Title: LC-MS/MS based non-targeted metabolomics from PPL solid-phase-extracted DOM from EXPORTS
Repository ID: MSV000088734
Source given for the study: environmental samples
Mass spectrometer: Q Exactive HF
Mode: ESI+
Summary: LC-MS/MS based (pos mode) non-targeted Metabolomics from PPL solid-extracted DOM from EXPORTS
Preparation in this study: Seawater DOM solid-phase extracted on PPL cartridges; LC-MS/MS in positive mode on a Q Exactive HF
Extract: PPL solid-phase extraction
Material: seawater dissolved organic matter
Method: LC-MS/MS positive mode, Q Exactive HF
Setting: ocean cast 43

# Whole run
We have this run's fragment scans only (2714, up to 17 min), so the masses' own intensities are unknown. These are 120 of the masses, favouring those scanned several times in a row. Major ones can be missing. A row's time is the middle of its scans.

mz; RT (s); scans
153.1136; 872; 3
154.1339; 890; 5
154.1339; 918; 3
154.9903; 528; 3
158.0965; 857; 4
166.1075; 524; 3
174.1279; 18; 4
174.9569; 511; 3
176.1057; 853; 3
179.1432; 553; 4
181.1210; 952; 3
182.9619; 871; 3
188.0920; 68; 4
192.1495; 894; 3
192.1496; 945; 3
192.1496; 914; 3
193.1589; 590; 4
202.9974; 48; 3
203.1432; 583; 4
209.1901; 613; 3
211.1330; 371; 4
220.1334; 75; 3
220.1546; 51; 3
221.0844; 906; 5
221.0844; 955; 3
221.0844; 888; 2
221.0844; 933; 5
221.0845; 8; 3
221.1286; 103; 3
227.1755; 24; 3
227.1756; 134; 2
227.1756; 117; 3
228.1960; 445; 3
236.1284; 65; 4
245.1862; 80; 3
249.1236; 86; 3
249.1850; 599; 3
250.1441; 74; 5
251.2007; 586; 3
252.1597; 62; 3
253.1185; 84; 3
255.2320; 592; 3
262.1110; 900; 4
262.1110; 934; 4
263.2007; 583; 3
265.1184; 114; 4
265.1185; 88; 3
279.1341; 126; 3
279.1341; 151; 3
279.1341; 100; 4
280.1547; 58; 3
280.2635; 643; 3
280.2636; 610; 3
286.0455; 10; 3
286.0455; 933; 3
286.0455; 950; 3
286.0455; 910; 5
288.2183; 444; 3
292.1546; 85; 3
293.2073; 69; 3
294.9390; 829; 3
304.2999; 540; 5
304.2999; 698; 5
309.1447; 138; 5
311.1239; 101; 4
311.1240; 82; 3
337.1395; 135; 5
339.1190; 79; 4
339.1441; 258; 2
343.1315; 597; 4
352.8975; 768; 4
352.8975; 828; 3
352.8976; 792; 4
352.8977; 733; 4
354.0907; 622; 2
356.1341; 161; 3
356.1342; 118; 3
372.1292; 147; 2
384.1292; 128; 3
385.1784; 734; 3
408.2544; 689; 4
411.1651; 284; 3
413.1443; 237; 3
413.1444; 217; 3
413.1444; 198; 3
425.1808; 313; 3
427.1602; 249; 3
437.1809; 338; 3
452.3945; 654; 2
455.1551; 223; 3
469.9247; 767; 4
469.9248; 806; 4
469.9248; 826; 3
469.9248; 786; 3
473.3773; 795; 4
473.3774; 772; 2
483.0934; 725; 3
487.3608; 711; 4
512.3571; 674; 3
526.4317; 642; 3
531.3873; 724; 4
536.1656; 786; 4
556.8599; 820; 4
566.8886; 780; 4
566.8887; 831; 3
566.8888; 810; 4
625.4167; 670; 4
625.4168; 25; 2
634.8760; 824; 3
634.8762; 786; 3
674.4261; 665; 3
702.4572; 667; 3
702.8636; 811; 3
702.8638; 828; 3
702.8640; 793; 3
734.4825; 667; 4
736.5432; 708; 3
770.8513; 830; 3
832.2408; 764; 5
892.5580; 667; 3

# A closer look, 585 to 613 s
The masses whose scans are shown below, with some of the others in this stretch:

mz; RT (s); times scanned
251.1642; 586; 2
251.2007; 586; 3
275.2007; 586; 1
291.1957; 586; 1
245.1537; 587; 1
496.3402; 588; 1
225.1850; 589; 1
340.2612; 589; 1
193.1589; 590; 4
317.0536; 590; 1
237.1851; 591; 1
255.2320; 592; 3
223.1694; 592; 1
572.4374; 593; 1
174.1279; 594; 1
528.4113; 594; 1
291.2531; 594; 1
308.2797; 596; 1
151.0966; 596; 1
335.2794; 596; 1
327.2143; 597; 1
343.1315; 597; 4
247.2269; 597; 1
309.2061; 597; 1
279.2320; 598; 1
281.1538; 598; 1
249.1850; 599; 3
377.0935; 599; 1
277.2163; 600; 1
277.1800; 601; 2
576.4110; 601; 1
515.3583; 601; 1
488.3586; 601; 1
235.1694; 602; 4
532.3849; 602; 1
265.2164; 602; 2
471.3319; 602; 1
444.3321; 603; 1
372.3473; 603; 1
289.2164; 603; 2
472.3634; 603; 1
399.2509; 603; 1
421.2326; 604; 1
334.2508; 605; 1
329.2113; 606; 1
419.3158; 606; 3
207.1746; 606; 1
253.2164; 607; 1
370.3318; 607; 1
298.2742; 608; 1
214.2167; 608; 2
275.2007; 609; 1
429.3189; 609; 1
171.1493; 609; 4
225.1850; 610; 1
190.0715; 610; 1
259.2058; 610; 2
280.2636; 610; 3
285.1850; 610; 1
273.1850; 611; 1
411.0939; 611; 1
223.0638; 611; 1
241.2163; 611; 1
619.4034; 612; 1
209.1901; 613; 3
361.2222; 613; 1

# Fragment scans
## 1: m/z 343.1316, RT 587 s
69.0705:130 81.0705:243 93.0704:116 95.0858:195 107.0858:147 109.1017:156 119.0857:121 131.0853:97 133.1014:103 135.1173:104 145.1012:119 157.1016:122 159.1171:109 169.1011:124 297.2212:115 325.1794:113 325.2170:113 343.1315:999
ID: Small ions: 159.1171 C12H15+, 157.1016 C12H13+, 135.1173 C10H15+, 133.1014 C10H13+, 119.0857 C9H11+, 109.1017 C8H13+, 107.0858 C8H11+, 95.0858 C7H11+, 93.0704 C7H9+, 81.0705 C6H9+, 69.0705 C5H9+.

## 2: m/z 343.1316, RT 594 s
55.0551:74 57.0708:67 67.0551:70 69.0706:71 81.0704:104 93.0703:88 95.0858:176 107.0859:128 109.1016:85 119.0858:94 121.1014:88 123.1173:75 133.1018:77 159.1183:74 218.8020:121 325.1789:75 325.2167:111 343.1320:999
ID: Small ions: 133.1018 C10H13+, 123.1173 C9H15+, 121.1014 C9H13+, 119.0858 C9H11+, 109.1016 C8H13+, 107.0859 C8H11+, 95.0858 C7H11+, 93.0703 C7H9+, 81.0704 C6H9+.

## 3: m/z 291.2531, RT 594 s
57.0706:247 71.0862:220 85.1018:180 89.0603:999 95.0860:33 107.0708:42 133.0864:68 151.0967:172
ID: [M+H]+ of C16H34O4; a weak lead is 2-[2-(2-decoxyethoxy)ethoxy]ethanol, CCCCCCCCCCOCCOCCOCCO or something close to it. Confidence 0.69.
Fragment ions:
57.0706: C4H9+
71.0862: C5H11+
85.1018: C6H13+
107.0708: C4H11O3+
151.0967: C6H15O4+

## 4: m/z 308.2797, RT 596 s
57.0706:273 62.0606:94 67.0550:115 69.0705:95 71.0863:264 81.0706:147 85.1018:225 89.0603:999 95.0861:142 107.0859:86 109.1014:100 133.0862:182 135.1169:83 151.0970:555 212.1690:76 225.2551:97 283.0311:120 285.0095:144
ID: Elutes with scan 3, and together they fit one molecule, C16H34O4, as [M+H]+ there and [M+NH4]+ here. That would make the ion C16H38NO4+.
Fragment ions:
57.0706: C4H9+
67.0550: C5H7+
69.0705: C5H9+
71.0863: C5H11+
81.0706: C6H9+
85.1018: C6H13+
95.0861: C7H11+
107.0859: C8H11+
109.1014: C8H13+
135.1169: C10H15+
151.0970: C6H15O4+
Structure candidates for C16H34O4 [M+NH4]+, most likely first:
2-[2-(2-decoxyethoxy)ethoxy]ethanol, CCCCCCCCCCOCCOCCOCCO (0.38)
2-[2-[2-(7-methylnonoxy)ethoxy]ethoxy]ethanol, CCC(C)CCCCCCOCCOCCOCCO (0.03)
other (0.59)

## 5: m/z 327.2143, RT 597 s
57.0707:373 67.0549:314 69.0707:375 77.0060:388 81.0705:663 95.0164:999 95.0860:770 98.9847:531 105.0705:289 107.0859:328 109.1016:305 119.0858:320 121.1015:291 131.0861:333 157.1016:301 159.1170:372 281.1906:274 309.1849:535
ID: Small ions: 159.1170 C12H15+, 157.1016 C12H13+, 131.0861 C10H11+, 121.1015 C9H13+, 119.0858 C9H11+, 109.1016 C8H13+, 107.0859 C8H11+, 105.0705 C8H9+, 95.0860 C7H11+, 81.0705 C6H9+, 67.0549 C5H7+.

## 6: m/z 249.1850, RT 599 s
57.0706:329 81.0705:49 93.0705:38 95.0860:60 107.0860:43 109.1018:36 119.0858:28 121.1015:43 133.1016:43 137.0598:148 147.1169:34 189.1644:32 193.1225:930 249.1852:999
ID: Likely 3',5'-Bis(tert-butyl)-4'-hydroxyacetophenone, CC(=O)c1cc(C(C)(C)C)c(O)c(C(C)(C)C)c1 (C16H24O2, [M+H]+). Confidence 0.72.
Fragment ions:
57.0706: C4H9+ from *C(C)(C)C
81.0705: C6H9+
93.0705: C7H9+
95.0860: C7H11+
107.0860: C8H11+
121.1015: C9H13+
133.1016: C10H13+
137.0598: C8H9O2+
193.1225: C12H17O2+ from *c1cc(C(C)=O)cc(C(C)(C)C)c1O
249.1852: C16H25O2+ (precursor)
Structure candidates for C16H24O2 [M+H]+, most likely first:
3',5'-Bis(tert-butyl)-4'-hydroxyacetophenone, CC(=O)c1cc(C(C)(C)C)c(O)c(C(C)(C)C)c1 (0.72)
1-(3,5-ditert-butyl-2-hydroxyphenyl)ethanone, CC(=O)c1cc(C(C)(C)C)cc(C(C)(C)C)c1O (0.03)
7-tert-butyl-2,2,8-trimethyl-3,4-dihydrochromen-6-ol, Cc1c2c(cc(O)c1C(C)(C)C)CCC(C)(C)O2 (0.03)
other (0.22)

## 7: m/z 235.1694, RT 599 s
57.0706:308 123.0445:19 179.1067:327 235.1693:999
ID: Likely 3,5-Ditert-butyl-4-hydroxybenzaldehyde, CC(C)(C)c1cc(C=O)cc(C(C)(C)C)c1O (C15H22O2, [M+H]+). Confidence 0.88.
Fragment ions:
57.0706: C4H9+ from *C(C)(C)C
123.0445: C7H7O2+
179.1067: C11H15O2+ from *c1cc(C=O)cc(C(C)(C)C)c1O
235.1693: C15H23O2+ (precursor)
Structure candidates for C15H22O2 [M+H]+, most likely first:
3,5-Ditert-butyl-4-hydroxybenzaldehyde, CC(C)(C)c1cc(C=O)cc(C(C)(C)C)c1O (0.88)
3,5-Di-tert-butylsalicylaldehyde, CC(C)(C)c1cc(C=O)c(O)c(C(C)(C)C)c1 (0.06)
other (0.06)

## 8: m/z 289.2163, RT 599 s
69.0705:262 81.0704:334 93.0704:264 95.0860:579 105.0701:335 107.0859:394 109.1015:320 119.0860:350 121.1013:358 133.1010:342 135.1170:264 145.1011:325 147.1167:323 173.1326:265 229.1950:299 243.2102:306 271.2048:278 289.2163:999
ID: Composition C19H29O2+; not identified further. Confidence 1.00.
Fragment ions:
69.0705: C5H9+
81.0704: C6H9+
93.0704: C7H9+
95.0860: C7H11+
105.0701: C8H9+
107.0859: C8H11+
109.1015: C8H13+
119.0860: C9H11+
121.1013: C9H13+
133.1010: C10H13+
135.1170: C10H15+
145.1011: C11H13+
147.1167: C11H15+
173.1326: C13H17+
229.1950: C17H25+ (C2H4O2 lost)
289.2163: C19H29O2+ (precursor)
Structure candidates for C19H30O3 [M+H-H2O]+, most likely first:
Oxandrolone, CC12COC(=O)CC1CCC1C2CCC2(C)C1CCC2(C)O (0.14)
CC1CCC2C3CCC4CC(=O)OC(O)C4(C)C3CCC12C (0.06)
other (0.80)

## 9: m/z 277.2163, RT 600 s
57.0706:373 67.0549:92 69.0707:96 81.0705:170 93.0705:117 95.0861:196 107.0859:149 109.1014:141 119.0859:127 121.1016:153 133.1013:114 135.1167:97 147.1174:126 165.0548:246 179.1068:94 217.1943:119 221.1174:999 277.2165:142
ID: Composition C18H29O2+; not identified further. Confidence 1.00.
Fragment ions:
57.0706: C4H9+
67.0549: C5H7+
69.0707: C5H9+
81.0705: C6H9+
93.0705: C7H9+
95.0861: C7H11+
107.0859: C8H11+
109.1014: C8H13+
119.0859: C9H11+
121.1016: C9H13+
133.1013: C10H13+
135.1167: C10H15+
147.1174: C11H15+
179.1068: C11H15O2+ (C7H14 lost)
277.2165: C18H29O2+ (precursor)

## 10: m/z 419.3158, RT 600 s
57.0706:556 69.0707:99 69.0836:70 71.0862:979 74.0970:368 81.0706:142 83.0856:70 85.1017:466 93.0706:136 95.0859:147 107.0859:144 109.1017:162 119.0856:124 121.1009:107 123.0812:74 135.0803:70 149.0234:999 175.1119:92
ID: [M+H]+ of C26H42O4; a weak lead is Diisononyl phthalate, CC(C)CCCCCCOC(=O)c1ccccc1C(=O)OCCCCCCC(C)C or something close to it. Confidence 0.60.
Fragment ions:
57.0706: C4H9+
69.0707: C5H9+
71.0862: C5H11+
81.0706: C6H9+
83.0856: C6H11+
85.1017: C6H13+
93.0706: C7H9+
95.0859: C7H11+
107.0859: C8H11+
109.1017: C8H13+
119.0856: C9H11+
121.1009: C9H13+
123.0812: C8H11O+
135.0803: C9H11O+
149.0234: C8H5O3+
175.1119: C12H15O+

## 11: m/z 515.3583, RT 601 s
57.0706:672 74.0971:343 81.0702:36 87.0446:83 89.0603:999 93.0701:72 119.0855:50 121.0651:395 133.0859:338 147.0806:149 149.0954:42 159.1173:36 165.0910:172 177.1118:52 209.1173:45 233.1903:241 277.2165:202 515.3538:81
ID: Likely CC(C)(C)CC(C)(C)c1ccc(OCCOCCOCCOCCOCCOCCOCCO)cc1 (C28H50O8, [M+H]+). Confidence 0.71.
Fragment ions:
57.0706: C4H9+ from *C(C)(C)C
87.0446: C4H7O2+
93.0701: C7H9+
119.0855: C9H11+
121.0651: C8H9O+
147.0806: C10H11O+
165.0910: C10H13O2+
209.1173: C12H17O3+
233.1903: C16H25O+ from *CCOc1ccc(C(C)(C)CC(C)(C)C)cc1
277.2165: C18H29O2+ from *CCOCCOc1ccc(C(C)(C)CC(C)(C)C)cc1
515.3538: C28H51O8+ (precursor)
Structure candidates for C28H50O8 [M+H]+, most likely first:
CC(C)(C)CC(C)(C)c1ccc(OCCOCCOCCOCCOCCOCCOCCO)cc1 (0.71)
other (0.29)

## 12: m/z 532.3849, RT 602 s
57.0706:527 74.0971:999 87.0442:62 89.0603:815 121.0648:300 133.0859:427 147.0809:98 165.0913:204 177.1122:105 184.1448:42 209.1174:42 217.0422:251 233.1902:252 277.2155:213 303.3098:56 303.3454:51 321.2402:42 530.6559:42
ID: Comes out with scan 11, and the two masses fit one molecule, C28H50O8, as [M+H]+ there and [M+NH4]+ here. So this ion is probably C28H54NO8+.
Fragment ions:
57.0706: C4H9+
87.0442: C4H7O2+
121.0648: C8H9O+
147.0809: C10H11O+
165.0913: C10H13O2+
209.1174: C12H17O3+
233.1902: C16H25O+

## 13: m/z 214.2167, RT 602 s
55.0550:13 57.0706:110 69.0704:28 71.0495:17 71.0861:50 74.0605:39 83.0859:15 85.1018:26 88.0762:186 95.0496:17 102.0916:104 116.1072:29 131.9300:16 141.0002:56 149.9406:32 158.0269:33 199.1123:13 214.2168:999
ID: Likely formula C13H27NO ([M+H]+, ion C13H28NO+). Confidence 0.97.
Fragment ions:
55.0550: C4H7+
57.0706: C4H9+
69.0704: C5H9+
71.0495: C4H7O+
71.0861: C5H11+
74.0605: C3H8NO+
83.0859: C6H11+
85.1018: C6H13+
88.0762: C4H10NO+
102.0916: C5H12NO+
116.1072: C6H14NO+ (C7H14 lost)
214.2168: C13H28NO+ (precursor)
Structure candidates for C13H27NO [M+H]+, most likely first:
Tridecanamide, CCCCCCCCCCCCC(N)=O (0.50)
other (0.50)

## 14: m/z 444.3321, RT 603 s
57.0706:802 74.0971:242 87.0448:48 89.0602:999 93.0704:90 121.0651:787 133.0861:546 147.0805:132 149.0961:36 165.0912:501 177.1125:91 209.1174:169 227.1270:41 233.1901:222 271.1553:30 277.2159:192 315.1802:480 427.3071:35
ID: Composition C24H46NO6+; not identified further. Confidence 1.00.
Fragment ions:
57.0706: C4H9+
87.0448: C4H7O2+
93.0704: C7H9+
121.0651: C8H9O+
147.0805: C10H11O+
165.0912: C10H13O2+
209.1174: C12H17O3+
233.1901: C16H25O+

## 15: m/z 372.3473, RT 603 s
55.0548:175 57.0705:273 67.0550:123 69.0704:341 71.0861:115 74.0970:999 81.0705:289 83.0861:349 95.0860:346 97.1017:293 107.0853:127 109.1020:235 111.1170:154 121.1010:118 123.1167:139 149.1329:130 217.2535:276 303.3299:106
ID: Composition C22H46NO3+; not identified further. Confidence 0.99.
Fragment ions:
55.0548: C4H7+
57.0705: C4H9+
67.0550: C5H7+
69.0704: C5H9+
71.0861: C5H11+
81.0705: C6H9+
83.0861: C6H11+
95.0860: C7H11+
97.1017: C7H13+
107.0853: C8H11+
109.1020: C8H13+
111.1170: C8H15+
121.1010: C9H13+
123.1167: C9H15+
149.1329: C11H17+

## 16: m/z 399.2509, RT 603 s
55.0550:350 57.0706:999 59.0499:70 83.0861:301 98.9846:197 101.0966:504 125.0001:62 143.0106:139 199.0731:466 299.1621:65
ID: [M+H]+, C18H39O7P, CCCCOCCOP(=O)(OCCOCCCC)OCCOCCCC, Tri(butoxyethyl)phosphate [level 2] A positional isomer or stereoisomer could give the same spectrum.
Fragment ions:
55.0550: C4H7+
57.0706: C4H9+
59.0499: C3H7O+
83.0861: C6H11+
98.9846: H4O4P+
101.0966: C6H13O+
125.0001: C2H6O4P+
143.0106: C2H8O5P+
199.0731: C6H16O5P+
299.1621: C12H28O6P+

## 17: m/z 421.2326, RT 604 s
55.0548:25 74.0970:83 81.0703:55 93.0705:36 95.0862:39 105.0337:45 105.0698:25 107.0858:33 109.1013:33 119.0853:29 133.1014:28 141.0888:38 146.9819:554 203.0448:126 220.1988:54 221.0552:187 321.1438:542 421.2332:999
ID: Appears at about the same time as scan 16, and the two masses fit one molecule, C18H39O7P, as [M+H]+ there and [M+Na]+ here. So this ion is probably C18H39NaO7P+.
Fragment ions:
55.0548: C4H7+
81.0703: C6H9+
93.0705: C7H9+
95.0862: C7H11+
105.0337: C7H5O+
105.0698: C8H9+
107.0858: C8H11+
109.1013: C8H13+
119.0853: C9H11+
133.1014: C10H13+
141.0888: C6H14NaO2+
146.9819: C2H5NaO4P+
203.0448: C6H13NaO4P+
221.0552: C6H15NaO5P+
421.2332: C18H39NaO7P+ (precursor)
Structure candidates for C18H39O7P [M+Na]+, most likely first:
Tri(butoxyethyl)phosphate, CCCCOCCOP(=O)(OCCOCCCC)OCCOCCCC (0.17)
other (0.83)

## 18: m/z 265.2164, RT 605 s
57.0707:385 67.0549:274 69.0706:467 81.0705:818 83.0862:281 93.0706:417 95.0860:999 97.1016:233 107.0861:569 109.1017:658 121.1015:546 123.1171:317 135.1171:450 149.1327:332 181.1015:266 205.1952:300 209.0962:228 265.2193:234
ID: Composition C17H29O2+; not identified further. Confidence 1.00.
Fragment ions:
57.0707: C4H9+
67.0549: C5H7+
69.0706: C5H9+
81.0705: C6H9+
83.0862: C6H11+
93.0706: C7H9+
95.0860: C7H11+
97.1016: C7H13+
107.0861: C8H11+
109.1017: C8H13+
121.1015: C9H13+
123.1171: C9H15+
135.1171: C10H15+
149.1327: C11H17+
205.1952: C15H25+ (C2H4O2 lost)
265.2193: C17H29O2+ (precursor)

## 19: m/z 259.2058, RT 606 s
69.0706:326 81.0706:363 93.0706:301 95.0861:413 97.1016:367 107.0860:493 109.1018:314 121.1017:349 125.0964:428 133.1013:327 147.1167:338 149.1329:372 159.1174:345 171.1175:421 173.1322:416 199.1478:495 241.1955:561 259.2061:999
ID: Composition C18H27O+; not identified further. Confidence 1.00.
Fragment ions:
69.0706: C5H9+
81.0706: C6H9+
93.0706: C7H9+
95.0861: C7H11+
97.1016: C7H13+
107.0860: C8H11+
109.1018: C8H13+
121.1017: C9H13+
125.0964: C8H13O+
133.1013: C10H13+
147.1167: C11H15+
149.1329: C11H17+
159.1174: C12H15+
171.1175: C13H15+ (C5H12O lost)
173.1322: C13H17+ (C5H10O lost)
199.1478: C15H19+ (C3H8O lost)
241.1955: C18H25+ (H2O lost)
259.2061: C18H27O+ (precursor)

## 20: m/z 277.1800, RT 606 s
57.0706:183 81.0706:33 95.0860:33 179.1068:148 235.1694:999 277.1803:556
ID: Composition C17H25O3+; not identified further. Confidence 1.00.
Fragment ions:
57.0706: C4H9+
179.1068: C11H15O2+ (C6H10O lost)
235.1694: C15H23O2+ (C2H2O lost)
277.1803: C17H25O3+ (precursor)

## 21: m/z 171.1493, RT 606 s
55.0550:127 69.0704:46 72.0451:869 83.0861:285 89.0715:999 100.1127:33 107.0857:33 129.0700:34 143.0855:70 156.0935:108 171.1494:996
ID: Likely formula C9H18N2O ([M+H]+, ion C9H19N2O+). Confidence 0.90.
Fragment ions:
55.0550: C4H7+
69.0704: C5H9+
72.0451: C3H6NO+ (C6H13N lost)
83.0861: C6H11+ (C3H8N2O lost)
89.0715: C3H9N2O+ (C6H10 lost)
171.1494: C9H19N2O+ (precursor)
Structure candidates for C9H18N2O [M+H]+, most likely first:
3-Cyclohexyl-1,1-dimethylurea, CN(C)C(=O)NC1CCCCC1 (0.24)
other (0.76)

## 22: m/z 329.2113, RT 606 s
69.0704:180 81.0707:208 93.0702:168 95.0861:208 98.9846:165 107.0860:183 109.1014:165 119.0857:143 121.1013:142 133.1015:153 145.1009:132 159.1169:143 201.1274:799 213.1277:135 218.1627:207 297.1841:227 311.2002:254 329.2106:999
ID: Composition C21H29O3+; not identified further. Confidence 1.00.
Fragment ions:
69.0704: C5H9+
81.0707: C6H9+
93.0702: C7H9+
95.0861: C7H11+
107.0860: C8H11+
109.1014: C8H13+
119.0857: C9H11+
121.1013: C9H13+
133.1015: C10H13+
145.1009: C11H13+
159.1169: C12H15+
201.1274: C14H17O+
213.1277: C15H17O+
329.2106: C21H29O3+ (precursor)

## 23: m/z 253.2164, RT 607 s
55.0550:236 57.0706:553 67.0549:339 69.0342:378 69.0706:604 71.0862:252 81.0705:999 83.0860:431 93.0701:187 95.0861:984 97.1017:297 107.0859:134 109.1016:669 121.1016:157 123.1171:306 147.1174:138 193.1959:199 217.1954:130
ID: Composition C16H29O2+; not identified further. Confidence 1.00.
Fragment ions:
55.0550: C4H7+
57.0706: C4H9+
67.0549: C5H7+
69.0342: C4H5O+
69.0706: C5H9+
71.0862: C5H11+
81.0705: C6H9+
83.0860: C6H11+
93.0701: C7H9+
95.0861: C7H11+
97.1017: C7H13+
107.0859: C8H11+
109.1016: C8H13+
121.1016: C9H13+
123.1171: C9H15+
193.1959: C14H25+ (C2H4O2 lost)
217.1954: C16H25+ (2 H2O lost)

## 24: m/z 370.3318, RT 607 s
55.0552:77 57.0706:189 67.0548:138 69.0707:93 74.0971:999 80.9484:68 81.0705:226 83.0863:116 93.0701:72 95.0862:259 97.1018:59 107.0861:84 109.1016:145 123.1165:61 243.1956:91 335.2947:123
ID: Composition C22H44NO3+; not identified further. Confidence 1.00.
Fragment ions:
55.0552: C4H7+
57.0706: C4H9+
67.0548: C5H7+
69.0707: C5H9+
81.0705: C6H9+
83.0863: C6H11+
93.0701: C7H9+
95.0862: C7H11+
97.1018: C7H13+
107.0861: C8H11+
109.1016: C8H13+
123.1165: C9H15+
243.1956: C14H27O3+
335.2947: C22H39O2+ (H2O + NH3 lost)

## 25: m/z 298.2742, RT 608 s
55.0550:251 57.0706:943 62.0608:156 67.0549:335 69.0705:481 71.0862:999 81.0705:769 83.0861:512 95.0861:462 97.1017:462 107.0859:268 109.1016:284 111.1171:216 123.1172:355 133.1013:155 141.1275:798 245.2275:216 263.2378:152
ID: Composition C18H36NO2+; not identified further. Confidence 1.00.
Fragment ions:
55.0550: C4H7+
57.0706: C4H9+
62.0608: C2H8NO+
67.0549: C5H7+
69.0705: C5H9+
71.0862: C5H11+
81.0705: C6H9+
83.0861: C6H11+
95.0861: C7H11+
97.1017: C7H13+
107.0859: C8H11+
109.1016: C8H13+
111.1171: C8H15+
123.1172: C9H15+
133.1013: C10H13+
141.1275: C9H17O+
245.2275: C18H29+ (2 H2O + NH3 lost)
263.2378: C18H31O+ (H2O + NH3 lost)

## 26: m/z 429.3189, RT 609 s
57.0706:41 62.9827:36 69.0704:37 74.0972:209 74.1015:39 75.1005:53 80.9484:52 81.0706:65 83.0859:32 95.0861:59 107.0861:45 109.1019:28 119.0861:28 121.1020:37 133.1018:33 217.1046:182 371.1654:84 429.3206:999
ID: Small ions: 133.1018 C10H13+, 121.1020 C9H13+, 119.0861 C9H11+, 109.1019 C8H13+, 107.0861 C8H11+, 95.0861 C7H11+, 83.0859 C6H11+, 81.0706 C6H9+, 69.0704 C5H9+, 57.0706 C4H9+.

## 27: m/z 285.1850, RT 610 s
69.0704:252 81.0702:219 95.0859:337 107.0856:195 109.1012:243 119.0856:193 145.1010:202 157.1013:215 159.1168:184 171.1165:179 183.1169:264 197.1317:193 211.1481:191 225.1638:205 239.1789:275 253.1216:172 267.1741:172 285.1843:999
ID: Composition C19H25O2+; not identified further. Confidence 1.00.
Fragment ions:
69.0704: C5H9+
81.0702: C6H9+
95.0859: C7H11+
107.0856: C8H11+
109.1012: C8H13+
119.0856: C9H11+
145.1010: C11H13+
157.1013: C12H13+
159.1168: C12H15+
171.1165: C13H15+
183.1169: C14H15+
211.1481: C16H19+ (C3H6O2 lost)
225.1638: C17H21+ (C2H4O2 lost)
285.1843: C19H25O2+ (precursor)

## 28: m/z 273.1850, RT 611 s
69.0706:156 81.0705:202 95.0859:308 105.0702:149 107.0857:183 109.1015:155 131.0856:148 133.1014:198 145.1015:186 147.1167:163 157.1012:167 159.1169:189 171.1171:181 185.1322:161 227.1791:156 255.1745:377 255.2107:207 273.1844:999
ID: Composition C18H25O2+; not identified further. Confidence 1.00.
Fragment ions:
69.0706: C5H9+
81.0705: C6H9+
95.0859: C7H11+
105.0702: C8H9+
107.0857: C8H11+
109.1015: C8H13+
131.0856: C10H11+
133.1014: C10H13+
145.1015: C11H13+
147.1167: C11H15+
157.1012: C12H13+
159.1169: C12H15+
171.1171: C13H15+
185.1322: C14H17+ (C4H8O2 lost)
255.1745: C18H23O+ (H2O lost)
273.1844: C18H25O2+ (precursor)

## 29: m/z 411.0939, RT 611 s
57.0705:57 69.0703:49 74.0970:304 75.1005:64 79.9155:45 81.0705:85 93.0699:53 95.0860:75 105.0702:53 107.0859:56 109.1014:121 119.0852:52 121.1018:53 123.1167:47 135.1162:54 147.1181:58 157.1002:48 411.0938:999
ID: Ranked ion formulas (unconfirmed): C19H15N4O7+ 0.19. Small ions: 121.1018 C9H13+, 109.1014 C8H13+, 107.0859 C8H11+, 105.0702 C8H9+, 95.0860 C7H11+, 93.0699 C7H9+, 81.0705 C6H9+, 74.0970 C4H12N+, 69.0703 C5H9+, 57.0705 C4H9+.

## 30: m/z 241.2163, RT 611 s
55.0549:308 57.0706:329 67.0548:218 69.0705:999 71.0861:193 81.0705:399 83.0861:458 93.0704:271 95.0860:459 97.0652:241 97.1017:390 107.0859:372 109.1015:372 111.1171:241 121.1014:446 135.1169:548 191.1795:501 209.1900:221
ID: Likely formula C15H28O2 ([M+H]+, ion C15H29O2+). Confidence 0.76.
Fragment ions:
55.0549: C4H7+
57.0706: C4H9+
67.0548: C5H7+
69.0705: C5H9+
71.0861: C5H11+
81.0705: C6H9+
83.0861: C6H11+
93.0704: C7H9+
95.0860: C7H11+
97.0652: C6H9O+
97.1017: C7H13+
107.0859: C8H11+
109.1015: C8H13+
111.1171: C8H15+
121.1014: C9H13+
191.1795: C14H23+
209.1900: C14H25O+ (CH4O lost)

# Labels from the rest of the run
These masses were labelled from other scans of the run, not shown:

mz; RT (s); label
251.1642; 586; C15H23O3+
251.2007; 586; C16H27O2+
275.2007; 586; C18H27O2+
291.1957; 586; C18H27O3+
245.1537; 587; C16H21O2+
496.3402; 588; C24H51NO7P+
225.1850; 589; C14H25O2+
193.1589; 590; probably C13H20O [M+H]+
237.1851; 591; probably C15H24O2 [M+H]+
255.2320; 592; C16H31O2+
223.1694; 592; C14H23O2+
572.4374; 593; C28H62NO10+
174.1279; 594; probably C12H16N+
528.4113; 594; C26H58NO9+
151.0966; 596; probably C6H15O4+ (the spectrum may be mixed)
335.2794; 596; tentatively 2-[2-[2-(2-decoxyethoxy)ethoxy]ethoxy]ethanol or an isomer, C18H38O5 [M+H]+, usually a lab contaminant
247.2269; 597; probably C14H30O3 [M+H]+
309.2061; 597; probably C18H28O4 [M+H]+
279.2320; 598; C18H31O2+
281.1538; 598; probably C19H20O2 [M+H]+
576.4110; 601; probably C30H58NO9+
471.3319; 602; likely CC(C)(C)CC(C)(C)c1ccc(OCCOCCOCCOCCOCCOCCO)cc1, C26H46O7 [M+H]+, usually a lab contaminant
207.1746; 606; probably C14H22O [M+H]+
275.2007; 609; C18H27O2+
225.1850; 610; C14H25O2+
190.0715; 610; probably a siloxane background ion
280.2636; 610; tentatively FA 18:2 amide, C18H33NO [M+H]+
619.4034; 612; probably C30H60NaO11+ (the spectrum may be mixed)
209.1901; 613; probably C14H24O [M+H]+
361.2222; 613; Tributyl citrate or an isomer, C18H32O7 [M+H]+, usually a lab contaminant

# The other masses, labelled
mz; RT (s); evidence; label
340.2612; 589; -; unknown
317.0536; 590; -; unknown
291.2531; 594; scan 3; tentatively 2-[2-(2-decoxyethoxy)ethoxy]ethanol or an isomer, C16H34O4 [M+H]+, usually a lab contaminant
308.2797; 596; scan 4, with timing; probably [M+NH4]+ of the molecule that gives 291.2531 (tentatively 2-[2-(2-decoxyethoxy)ethoxy]ethanol or an isomer), usually a lab contaminant
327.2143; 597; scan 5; unknown
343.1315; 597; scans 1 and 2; unknown
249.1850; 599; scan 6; likely 3',5'-Bis(tert-butyl)-4'-hydroxyacetophenone, C16H24O2 [M+H]+, usually a lab contaminant
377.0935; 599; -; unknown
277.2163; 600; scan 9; C18H29O2+
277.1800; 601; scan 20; C17H25O3+
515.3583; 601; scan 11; likely CC(C)(C)CC(C)(C)c1ccc(OCCOCCOCCOCCOCCOCCOCCO)cc1, C28H50O8 [M+H]+, usually a lab contaminant
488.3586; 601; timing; probably [M+NH4]+ of the molecule that gives 471.3319 (C26H46O7), usually a lab contaminant
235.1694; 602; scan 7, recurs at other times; likely 3,5-Ditert-butyl-4-hydroxybenzaldehyde, C15H22O2 [M+H]+, usually a lab contaminant (perhaps background, or a peak's tail)
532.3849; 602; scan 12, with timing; probably [M+NH4]+ of the molecule that gives 515.3583 (C28H50O8), usually a lab contaminant
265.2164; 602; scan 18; C17H29O2+
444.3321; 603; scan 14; C24H46NO6+
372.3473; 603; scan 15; C22H46NO3+
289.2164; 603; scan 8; C19H29O2+
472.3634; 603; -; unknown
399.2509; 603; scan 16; putatively Tri(butoxyethyl)phosphate, C18H39O7P [M+H]+, usually a lab contaminant
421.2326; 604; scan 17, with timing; probably [M+Na]+ of the molecule that gives 399.2509 (putatively Tri(butoxyethyl)phosphate), usually a lab contaminant
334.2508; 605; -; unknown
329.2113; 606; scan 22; C21H29O3+
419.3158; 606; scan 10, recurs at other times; tentatively Diisononyl phthalate or an isomer, C26H42O4 [M+H]+, usually a lab contaminant (perhaps background, or a peak's tail)
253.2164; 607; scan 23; C16H29O2+
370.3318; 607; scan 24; C22H44NO3+
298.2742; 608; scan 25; C18H36NO2+
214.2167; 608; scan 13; probably C13H27NO [M+H]+
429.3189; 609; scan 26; unknown
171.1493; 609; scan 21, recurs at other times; probably C9H18N2O [M+H]+ (perhaps background, or a peak's tail)
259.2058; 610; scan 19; C18H27O+
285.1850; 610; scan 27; C19H25O2+
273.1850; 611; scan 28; C18H25O2+
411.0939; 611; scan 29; unknown
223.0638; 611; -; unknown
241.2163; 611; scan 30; probably C15H28O2 [M+H]+

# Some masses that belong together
- At 594 s, 2 masses probably come from one molecule, tentatively 2-[2-(2-decoxyethoxy)ethoxy]ethanol or an isomer (C16H34O4), usually a lab contaminant: 291.2531 [M+H]+ and 308.2797 [M+NH4]+.
- At 601 s, 2 masses probably come from one molecule, likely CC(C)(C)CC(C)(C)c1ccc(OCCOCCOCCOCCOCCOCCOCCO)cc1 (C28H50O8), usually a lab contaminant: 515.3583 [M+H]+ and 532.3849 [M+NH4]+.
- At 602 s, 2 masses probably come from one molecule, likely CC(C)(C)CC(C)(C)c1ccc(OCCOCCOCCOCCOCCOCCO)cc1 (C26H46O7), usually a lab contaminant: 471.3319 [M+H]+ and 488.3586 [M+NH4]+.
- At 603 s, 2 masses probably come from one molecule, putatively Tri(butoxyethyl)phosphate (C18H39O7P), usually a lab contaminant: 399.2509 [M+H]+ and 421.2326 [M+Na]+.